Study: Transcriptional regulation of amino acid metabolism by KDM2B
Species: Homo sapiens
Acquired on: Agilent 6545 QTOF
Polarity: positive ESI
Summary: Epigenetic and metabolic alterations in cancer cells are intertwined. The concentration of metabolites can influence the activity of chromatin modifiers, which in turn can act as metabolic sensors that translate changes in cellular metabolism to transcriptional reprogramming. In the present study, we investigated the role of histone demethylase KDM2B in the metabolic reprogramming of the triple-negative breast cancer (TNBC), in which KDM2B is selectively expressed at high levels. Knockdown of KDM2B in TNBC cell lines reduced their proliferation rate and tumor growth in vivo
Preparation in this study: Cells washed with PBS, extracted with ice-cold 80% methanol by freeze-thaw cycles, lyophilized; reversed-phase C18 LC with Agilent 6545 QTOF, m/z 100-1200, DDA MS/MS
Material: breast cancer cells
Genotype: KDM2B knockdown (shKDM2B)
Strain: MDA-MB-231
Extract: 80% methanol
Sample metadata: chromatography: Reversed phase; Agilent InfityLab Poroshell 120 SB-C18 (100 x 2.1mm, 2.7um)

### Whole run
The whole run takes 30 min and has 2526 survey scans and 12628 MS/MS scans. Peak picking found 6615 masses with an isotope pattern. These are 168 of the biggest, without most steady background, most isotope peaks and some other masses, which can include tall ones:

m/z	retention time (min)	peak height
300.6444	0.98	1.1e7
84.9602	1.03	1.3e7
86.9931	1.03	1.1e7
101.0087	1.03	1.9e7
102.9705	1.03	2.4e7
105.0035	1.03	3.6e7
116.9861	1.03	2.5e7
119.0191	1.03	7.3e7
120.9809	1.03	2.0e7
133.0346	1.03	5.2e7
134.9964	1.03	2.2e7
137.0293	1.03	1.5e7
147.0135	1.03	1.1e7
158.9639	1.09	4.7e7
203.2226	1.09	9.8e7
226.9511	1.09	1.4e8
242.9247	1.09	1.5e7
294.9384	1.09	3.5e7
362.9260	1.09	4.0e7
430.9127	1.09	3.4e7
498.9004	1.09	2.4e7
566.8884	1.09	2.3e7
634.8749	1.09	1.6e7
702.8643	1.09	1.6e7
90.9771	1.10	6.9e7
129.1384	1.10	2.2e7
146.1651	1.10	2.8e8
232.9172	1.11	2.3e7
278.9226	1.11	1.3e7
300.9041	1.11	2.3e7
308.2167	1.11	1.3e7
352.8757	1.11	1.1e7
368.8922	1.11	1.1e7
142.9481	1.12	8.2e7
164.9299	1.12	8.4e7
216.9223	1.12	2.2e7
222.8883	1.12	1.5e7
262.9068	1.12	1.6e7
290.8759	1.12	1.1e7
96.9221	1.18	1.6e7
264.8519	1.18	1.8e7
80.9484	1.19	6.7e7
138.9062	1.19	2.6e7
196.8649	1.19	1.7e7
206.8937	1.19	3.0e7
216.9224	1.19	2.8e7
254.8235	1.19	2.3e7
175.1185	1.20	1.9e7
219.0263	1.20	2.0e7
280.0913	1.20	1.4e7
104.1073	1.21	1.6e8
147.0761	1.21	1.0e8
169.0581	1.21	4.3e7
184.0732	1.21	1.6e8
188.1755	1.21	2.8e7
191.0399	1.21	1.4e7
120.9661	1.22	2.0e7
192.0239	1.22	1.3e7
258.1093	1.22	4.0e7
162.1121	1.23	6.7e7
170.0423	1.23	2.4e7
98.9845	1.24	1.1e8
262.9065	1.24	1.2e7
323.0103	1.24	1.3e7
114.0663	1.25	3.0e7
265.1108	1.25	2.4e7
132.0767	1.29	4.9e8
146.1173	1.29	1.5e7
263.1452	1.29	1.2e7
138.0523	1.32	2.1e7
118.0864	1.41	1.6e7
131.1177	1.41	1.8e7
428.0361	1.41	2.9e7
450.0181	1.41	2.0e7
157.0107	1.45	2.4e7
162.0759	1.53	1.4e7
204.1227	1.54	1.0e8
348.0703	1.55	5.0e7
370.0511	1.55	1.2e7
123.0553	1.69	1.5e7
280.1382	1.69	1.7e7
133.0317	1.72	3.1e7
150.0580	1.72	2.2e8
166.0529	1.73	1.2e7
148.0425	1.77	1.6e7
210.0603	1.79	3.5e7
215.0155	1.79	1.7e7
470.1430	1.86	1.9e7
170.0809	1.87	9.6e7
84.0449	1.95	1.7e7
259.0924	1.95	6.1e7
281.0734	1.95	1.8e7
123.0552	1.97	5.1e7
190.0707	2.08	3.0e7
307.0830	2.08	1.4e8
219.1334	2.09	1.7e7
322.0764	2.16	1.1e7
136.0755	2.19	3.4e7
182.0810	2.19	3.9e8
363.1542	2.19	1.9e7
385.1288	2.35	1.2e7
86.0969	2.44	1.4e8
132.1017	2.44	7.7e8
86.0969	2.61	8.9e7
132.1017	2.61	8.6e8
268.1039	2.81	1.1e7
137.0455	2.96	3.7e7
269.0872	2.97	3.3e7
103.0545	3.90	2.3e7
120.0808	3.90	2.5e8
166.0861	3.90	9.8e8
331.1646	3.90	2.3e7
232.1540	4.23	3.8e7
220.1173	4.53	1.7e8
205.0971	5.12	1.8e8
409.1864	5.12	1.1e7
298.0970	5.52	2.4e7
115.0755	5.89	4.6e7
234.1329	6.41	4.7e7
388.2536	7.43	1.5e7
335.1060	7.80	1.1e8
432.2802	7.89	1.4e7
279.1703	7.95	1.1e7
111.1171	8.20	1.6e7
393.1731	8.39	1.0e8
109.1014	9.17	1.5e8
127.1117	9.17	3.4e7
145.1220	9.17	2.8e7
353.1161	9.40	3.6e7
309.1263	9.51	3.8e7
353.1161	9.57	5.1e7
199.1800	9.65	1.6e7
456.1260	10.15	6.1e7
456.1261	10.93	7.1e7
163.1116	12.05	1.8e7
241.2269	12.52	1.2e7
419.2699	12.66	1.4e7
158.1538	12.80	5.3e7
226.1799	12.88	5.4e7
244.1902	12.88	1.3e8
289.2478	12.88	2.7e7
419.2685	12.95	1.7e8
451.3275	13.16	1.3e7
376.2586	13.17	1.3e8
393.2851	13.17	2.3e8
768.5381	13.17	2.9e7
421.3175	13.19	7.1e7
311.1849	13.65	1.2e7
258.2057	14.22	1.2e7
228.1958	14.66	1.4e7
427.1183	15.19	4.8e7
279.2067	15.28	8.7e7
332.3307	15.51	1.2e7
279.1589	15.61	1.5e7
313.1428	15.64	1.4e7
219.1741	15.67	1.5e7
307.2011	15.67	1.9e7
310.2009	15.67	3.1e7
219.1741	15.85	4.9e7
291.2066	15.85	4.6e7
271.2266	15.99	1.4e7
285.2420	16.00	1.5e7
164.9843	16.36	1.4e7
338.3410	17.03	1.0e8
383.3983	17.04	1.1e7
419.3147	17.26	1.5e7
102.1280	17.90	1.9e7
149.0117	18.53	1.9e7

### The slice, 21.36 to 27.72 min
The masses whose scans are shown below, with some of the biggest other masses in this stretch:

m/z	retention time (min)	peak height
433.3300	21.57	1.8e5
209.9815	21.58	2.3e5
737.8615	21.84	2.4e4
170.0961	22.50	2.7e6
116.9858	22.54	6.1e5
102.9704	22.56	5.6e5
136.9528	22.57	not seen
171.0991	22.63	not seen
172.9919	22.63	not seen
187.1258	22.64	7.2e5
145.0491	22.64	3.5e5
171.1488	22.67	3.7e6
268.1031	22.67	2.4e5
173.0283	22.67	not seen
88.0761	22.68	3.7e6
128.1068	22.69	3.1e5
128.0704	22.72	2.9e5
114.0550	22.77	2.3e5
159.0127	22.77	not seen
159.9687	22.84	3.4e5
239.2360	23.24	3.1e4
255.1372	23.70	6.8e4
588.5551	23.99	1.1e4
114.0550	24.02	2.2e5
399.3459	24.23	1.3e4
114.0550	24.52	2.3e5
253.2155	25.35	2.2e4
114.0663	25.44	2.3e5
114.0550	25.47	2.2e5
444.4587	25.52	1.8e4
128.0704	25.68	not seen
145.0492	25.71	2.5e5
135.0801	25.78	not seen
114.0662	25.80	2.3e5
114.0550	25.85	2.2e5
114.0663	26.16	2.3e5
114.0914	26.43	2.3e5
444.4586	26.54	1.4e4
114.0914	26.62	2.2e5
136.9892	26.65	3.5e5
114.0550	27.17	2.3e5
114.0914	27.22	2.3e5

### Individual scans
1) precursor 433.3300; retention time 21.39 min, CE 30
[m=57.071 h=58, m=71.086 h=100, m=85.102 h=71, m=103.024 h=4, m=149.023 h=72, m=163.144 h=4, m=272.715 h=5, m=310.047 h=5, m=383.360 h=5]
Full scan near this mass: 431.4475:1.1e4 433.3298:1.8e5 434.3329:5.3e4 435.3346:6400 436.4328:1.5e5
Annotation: Ion C27H45O4+, likely [M+H]+ of C27H44O4; structure open. Confidence 0.92. Class: Benzene and substituted derivatives.
Annotated peaks:
- 149.023 = C8H5O3+
- 85.102 = C6H13+
- 71.086 = C5H11+
- 57.071 = C4H9+
Structure candidates for C27H44O4 [M+H]+, most likely first:
- CC(C)CCCCCCCOC(=O)c1ccccc1C(=O)OCCCCCCC(C)C, p=14%
- 2-O-decyl 1-O-nonyl benzene-1,2-dicarboxylate, CCCCCCCCCCOC(=O)c1ccccc1C(=O)OCCCCCCCCC, p=9%
- other, p=77%

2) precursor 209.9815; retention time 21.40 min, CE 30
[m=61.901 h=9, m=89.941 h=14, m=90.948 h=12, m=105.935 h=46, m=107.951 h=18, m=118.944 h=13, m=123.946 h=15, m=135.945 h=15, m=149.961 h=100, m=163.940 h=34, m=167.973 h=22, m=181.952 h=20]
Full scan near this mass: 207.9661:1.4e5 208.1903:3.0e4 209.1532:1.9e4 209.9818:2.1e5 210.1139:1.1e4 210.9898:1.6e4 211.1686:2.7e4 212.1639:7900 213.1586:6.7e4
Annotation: Reads as inorganic or metal-containing ion. Confidence 0.80.

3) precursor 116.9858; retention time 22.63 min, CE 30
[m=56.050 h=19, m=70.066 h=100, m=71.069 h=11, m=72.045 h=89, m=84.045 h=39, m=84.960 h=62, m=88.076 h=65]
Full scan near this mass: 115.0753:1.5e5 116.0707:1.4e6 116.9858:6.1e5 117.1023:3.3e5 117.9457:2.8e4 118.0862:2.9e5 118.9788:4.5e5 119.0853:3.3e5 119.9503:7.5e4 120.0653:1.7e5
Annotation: Mass differences fit CH4O to 84.960. No confident formula. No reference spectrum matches.

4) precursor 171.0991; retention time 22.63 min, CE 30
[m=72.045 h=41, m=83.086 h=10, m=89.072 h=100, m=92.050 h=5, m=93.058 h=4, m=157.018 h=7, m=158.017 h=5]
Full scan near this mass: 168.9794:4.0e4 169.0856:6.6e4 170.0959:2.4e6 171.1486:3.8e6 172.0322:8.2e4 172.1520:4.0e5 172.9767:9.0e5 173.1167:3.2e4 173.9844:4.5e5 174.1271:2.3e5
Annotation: Ion formula C12H12N+; adduct and structure open. What was isolated is the M+1 isotope of that ion.

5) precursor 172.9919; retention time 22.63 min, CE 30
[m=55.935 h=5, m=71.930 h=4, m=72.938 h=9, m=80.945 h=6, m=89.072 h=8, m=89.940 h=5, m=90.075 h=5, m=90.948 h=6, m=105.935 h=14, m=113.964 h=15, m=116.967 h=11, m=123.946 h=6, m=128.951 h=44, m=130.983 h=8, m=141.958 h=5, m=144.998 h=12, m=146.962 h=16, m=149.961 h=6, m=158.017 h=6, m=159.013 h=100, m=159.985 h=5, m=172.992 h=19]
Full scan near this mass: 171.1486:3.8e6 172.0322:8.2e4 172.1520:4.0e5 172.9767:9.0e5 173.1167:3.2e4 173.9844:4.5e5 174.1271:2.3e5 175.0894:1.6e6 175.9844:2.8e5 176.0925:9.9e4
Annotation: Reads as inorganic or metal-containing ion. Confidence 0.80.

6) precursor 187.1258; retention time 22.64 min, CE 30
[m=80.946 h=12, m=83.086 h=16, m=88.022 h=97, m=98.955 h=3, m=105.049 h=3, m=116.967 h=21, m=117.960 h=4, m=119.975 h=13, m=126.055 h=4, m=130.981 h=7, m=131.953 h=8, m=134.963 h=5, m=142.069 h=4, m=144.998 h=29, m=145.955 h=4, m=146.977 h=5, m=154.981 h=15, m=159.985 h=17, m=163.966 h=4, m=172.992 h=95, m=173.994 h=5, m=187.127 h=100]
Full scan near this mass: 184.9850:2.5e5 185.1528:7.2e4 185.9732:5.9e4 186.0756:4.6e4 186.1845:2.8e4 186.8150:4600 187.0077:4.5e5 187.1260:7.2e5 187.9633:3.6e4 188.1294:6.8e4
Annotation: Ion C9H19N2S+, likely [M+H]+ of C9H18N2S; structure open.

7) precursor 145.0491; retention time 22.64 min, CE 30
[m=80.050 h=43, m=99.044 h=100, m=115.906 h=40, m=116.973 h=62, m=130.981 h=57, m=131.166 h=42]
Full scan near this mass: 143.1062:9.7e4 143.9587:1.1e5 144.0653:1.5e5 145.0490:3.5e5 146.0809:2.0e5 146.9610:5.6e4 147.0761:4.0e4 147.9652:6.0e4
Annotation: Ion formula C6H9O4+; adduct and structure open. Possibly formed in the source. Much of the strong signal is not assigned to this ion.

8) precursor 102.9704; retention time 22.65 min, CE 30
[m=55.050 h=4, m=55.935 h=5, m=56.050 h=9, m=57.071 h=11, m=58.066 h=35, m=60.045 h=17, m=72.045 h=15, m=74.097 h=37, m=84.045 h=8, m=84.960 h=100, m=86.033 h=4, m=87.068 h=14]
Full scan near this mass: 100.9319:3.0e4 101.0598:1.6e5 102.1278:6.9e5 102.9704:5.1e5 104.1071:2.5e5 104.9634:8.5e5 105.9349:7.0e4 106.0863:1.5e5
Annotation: Mass differences fit H2O to 84.960. No confident formula. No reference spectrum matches.

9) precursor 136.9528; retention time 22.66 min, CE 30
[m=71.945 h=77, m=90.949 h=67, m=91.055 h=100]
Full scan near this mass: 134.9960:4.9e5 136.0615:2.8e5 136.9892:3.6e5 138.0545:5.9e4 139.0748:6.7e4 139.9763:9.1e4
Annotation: Reads as inorganic or metal-containing ion. Confidence 0.80.

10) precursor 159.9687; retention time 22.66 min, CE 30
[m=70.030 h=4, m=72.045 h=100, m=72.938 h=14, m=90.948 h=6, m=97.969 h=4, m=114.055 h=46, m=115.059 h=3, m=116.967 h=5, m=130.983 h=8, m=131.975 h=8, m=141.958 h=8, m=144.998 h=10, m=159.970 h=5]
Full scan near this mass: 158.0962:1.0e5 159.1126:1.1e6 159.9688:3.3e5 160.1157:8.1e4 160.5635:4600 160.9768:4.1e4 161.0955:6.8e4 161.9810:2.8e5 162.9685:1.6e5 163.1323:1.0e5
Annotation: Reads as inorganic or metal-containing ion. A better scan would help confirm this. Confidence 0.78.

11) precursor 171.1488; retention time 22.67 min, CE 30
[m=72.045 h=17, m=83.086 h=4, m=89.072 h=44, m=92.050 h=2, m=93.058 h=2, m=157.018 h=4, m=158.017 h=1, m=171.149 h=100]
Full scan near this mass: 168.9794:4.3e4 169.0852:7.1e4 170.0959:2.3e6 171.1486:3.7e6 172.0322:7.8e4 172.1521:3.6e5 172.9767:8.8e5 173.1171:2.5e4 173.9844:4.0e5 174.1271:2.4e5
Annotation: [M+H]+ of C9H18N2O; best candidate, uncertain: 3-Cyclohexyl-1,1-dimethylurea, CN(C)C(=O)NC1CCCCC1. Confidence 0.65.
Annotated peaks:
- 171.149 = precursor
- 92.050 = C6H6N+
- 89.072 = C3H9N2O+ (loss of C6H10)
- 83.086 = C6H11+ (loss of C3H8N2O)
- 72.045 = C3H6NO+ (loss of C6H13N)
Structure candidates for C9H18N2O [M+H]+, most likely first:
- 3-Cyclohexyl-1,1-dimethylurea, CN(C)C(=O)NC1CCCCC1, p=65%
- other, p=35%

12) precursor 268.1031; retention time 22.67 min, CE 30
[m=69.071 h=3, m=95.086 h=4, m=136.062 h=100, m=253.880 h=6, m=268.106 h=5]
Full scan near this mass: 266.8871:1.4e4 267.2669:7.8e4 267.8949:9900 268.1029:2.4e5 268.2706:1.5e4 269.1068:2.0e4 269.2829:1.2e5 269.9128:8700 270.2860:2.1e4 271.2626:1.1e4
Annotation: [M+H]+ of C10H13N5O4; best candidate, uncertain: Adenosine, Nc1ncnc2c1ncn2C1OC(CO)C(O)C1O. Confidence 0.54. Class: Purine nucleosides.
Annotated peaks:
- 268.106 = precursor
- 136.062 = C5H6N5+ (loss of C5H8O4)
- 95.086 = C7H11+ (loss of C3H3N5O4)
Structure candidates for C10H13N5O4 [M+H]+, most likely first:
- Adenosine, Nc1ncnc2c1ncn2C1OC(CO)C(O)C1O, p=54%
- other, p=46%

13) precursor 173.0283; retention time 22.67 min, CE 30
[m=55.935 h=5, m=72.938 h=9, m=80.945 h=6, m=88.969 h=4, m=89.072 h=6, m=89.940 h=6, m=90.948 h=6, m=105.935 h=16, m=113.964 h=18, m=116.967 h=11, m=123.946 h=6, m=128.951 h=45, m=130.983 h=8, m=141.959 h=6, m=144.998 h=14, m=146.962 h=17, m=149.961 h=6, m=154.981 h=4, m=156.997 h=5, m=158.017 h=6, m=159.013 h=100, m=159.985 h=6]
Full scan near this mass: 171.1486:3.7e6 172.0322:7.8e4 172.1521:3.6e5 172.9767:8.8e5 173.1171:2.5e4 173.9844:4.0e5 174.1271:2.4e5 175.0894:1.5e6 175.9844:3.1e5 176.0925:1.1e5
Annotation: Reads as inorganic or metal-containing ion. Confidence 0.80.

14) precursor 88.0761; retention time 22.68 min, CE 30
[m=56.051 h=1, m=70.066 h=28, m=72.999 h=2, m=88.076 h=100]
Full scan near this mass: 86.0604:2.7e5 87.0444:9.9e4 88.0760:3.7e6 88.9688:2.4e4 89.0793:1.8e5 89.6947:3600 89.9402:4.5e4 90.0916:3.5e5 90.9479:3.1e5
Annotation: Ion formula C4H10NO+; adduct and structure open. Confidence 0.92.
Annotated peaks:
- 88.076 = precursor
- 70.066 = C4H8N+ (loss of H2O)
Structure candidates, most likely first:
- Diethanolamine, OCCNCCO as [M+H-H2O]+, p=28%
- 1,2-dimethylaziridin-2-ol, CN1CC1(C)O as [M+H]+, p=5%
- 2-(1-Aziridinyl)ethanol, OCCN1CC1 as [M+H]+, p=4%
- other, p=63%

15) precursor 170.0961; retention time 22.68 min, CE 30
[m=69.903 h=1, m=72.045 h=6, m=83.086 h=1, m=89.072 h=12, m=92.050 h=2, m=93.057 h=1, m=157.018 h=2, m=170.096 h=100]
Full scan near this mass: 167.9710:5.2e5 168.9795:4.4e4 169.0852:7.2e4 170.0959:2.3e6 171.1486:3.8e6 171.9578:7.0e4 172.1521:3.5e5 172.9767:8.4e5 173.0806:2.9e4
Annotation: Ion formula C12H12N+; adduct and structure open.

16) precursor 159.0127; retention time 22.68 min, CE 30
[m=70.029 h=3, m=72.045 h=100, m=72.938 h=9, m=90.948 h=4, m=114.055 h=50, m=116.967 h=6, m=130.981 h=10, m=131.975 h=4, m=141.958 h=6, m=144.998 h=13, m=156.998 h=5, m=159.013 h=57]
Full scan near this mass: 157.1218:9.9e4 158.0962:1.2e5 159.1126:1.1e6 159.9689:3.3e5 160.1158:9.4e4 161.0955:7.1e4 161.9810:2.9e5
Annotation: Reads as inorganic or metal-containing ion. A better scan would help confirm this. Confidence 0.78.

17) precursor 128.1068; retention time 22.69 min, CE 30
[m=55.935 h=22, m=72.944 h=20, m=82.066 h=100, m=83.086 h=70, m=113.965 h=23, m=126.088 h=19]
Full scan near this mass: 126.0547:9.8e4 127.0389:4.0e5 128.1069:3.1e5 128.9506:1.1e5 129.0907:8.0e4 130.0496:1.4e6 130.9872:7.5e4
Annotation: Ion C7H14NO+, likely [M+H]+ of C7H13NO; structure open. Confidence 0.79.
Annotated peaks:
- 83.086 = C6H11+ (loss of CH3NO)
- 82.066 = C5H8N+ (loss of C2H6O)
Structure candidates for C7H13NO [M+H]+, most likely first:
- N-Cyclohexylformamide, O=CNC1CCCCC1, p=35%
- Cyclohexanecarboxamide, NC(=O)C1CCCCC1, p=7%
- other, p=58%

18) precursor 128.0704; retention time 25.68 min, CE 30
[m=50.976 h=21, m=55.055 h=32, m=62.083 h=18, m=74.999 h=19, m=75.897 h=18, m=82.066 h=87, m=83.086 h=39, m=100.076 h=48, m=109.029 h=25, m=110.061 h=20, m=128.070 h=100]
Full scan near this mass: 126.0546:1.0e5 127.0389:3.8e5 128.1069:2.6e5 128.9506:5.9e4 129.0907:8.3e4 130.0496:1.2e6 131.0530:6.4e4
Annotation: Ion formula C6H10NO2+; adduct and structure open. Confidence 0.96.
Annotated peaks:
- 128.070 = precursor
- 110.061 = C6H8NO+ (loss of H2O)
- 100.076 = C5H10NO+ (loss of CO)
- 82.066 = C5H8N+ (loss of CH2O2)
- 55.055 = C4H7+ (loss of C2H3NO2)

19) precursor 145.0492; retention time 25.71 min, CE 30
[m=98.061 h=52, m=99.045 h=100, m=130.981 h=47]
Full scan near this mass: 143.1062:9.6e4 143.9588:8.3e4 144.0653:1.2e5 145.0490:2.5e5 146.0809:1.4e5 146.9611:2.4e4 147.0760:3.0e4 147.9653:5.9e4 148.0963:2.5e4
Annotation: Ion formula C6H9O4+; adduct and structure open. Confidence 1.00.
Annotated peaks:
- 99.045 = C5H7O2+ (loss of CH2O2)

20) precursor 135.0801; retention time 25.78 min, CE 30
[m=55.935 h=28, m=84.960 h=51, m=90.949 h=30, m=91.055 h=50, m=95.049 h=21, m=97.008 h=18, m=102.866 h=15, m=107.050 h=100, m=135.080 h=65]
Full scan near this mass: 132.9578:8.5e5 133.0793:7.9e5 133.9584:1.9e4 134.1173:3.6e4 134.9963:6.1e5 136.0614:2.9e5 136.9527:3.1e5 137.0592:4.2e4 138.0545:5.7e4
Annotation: Ion formula C9H11O+; adduct and structure open. Confidence 1.00.
Annotated peaks:
- 135.080 = precursor
- 107.050 = C7H7O+ (loss of C2H4)
- 95.049 = C6H7O+ (loss of C3H4)
- 91.055 = C7H7+ (loss of C2H4O)

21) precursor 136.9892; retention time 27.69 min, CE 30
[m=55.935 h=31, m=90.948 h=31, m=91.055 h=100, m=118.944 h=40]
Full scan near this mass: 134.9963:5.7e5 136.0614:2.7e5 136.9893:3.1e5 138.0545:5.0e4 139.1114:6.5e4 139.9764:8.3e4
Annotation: Reads as inorganic or metal-containing ion. Confidence 0.80.

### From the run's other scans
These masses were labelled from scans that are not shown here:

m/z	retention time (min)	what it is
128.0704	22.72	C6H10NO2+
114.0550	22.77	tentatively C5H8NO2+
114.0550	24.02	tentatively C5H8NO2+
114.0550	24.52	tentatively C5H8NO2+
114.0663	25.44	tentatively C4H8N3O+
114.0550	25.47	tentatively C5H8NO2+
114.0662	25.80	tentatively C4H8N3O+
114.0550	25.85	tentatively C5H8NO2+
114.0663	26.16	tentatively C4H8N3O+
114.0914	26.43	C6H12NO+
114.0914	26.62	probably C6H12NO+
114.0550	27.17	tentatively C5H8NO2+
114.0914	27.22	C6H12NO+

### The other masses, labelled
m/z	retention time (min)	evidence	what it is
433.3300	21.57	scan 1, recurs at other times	probably C27H44O4 [M+H]+ (perhaps background, or a peak's tail)
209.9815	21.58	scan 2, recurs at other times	probably an inorganic or metal-containing ion (perhaps background, or a peak's tail)
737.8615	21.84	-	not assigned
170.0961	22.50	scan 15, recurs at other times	probably C12H12N+ (perhaps background, or a peak's tail)
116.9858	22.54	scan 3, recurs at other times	not assigned (perhaps background, or a peak's tail)
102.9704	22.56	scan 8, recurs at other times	not assigned (perhaps background, or a peak's tail)
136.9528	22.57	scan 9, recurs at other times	probably an inorganic or metal-containing ion (not in the survey scan, so doubtful) (perhaps background, or a peak's tail)
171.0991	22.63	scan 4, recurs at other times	perhaps an isotope peak of C12H12N+ (not in the survey scan, so doubtful) (perhaps background, or a peak's tail)
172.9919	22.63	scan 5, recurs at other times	probably an inorganic or metal-containing ion (not in the survey scan, so doubtful) (perhaps background, or a peak's tail)
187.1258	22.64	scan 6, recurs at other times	probably C9H18N2S [M+H]+ (perhaps background, or a peak's tail)
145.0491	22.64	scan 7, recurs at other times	probably C6H9O4+ (the spectrum may be mixed) (perhaps background, or a peak's tail)
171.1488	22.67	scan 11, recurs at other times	tentatively 3-Cyclohexyl-1,1-dimethylurea, C9H18N2O [M+H]+ (perhaps background, or a peak's tail)
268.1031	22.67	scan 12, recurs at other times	tentatively Adenosine, C10H13N5O4 [M+H]+ (perhaps background, or a peak's tail)
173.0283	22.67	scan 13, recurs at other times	probably an inorganic or metal-containing ion (not in the survey scan, so doubtful) (perhaps background, or a peak's tail)
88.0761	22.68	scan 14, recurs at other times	C4H10NO+ (perhaps background, or a peak's tail)
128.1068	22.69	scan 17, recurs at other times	probably C7H13NO [M+H]+ (perhaps background, or a peak's tail)
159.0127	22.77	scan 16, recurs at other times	probably an inorganic or metal-containing ion (not in the survey scan, so doubtful) (perhaps background, or a peak's tail)
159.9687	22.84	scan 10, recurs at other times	probably an inorganic or metal-containing ion (perhaps background, or a peak's tail)
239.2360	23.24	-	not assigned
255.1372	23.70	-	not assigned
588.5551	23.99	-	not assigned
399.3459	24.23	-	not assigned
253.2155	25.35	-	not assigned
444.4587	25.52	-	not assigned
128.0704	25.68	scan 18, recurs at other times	C6H10NO2+ (not in the survey scan, so doubtful) (perhaps background, or a peak's tail)
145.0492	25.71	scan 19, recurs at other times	C6H9O4+ (perhaps background, or a peak's tail)
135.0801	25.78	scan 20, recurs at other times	C9H11O+ (not in the survey scan, so doubtful) (perhaps background, or a peak's tail)
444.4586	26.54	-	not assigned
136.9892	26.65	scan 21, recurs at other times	probably an inorganic or metal-containing ion (perhaps background, or a peak's tail)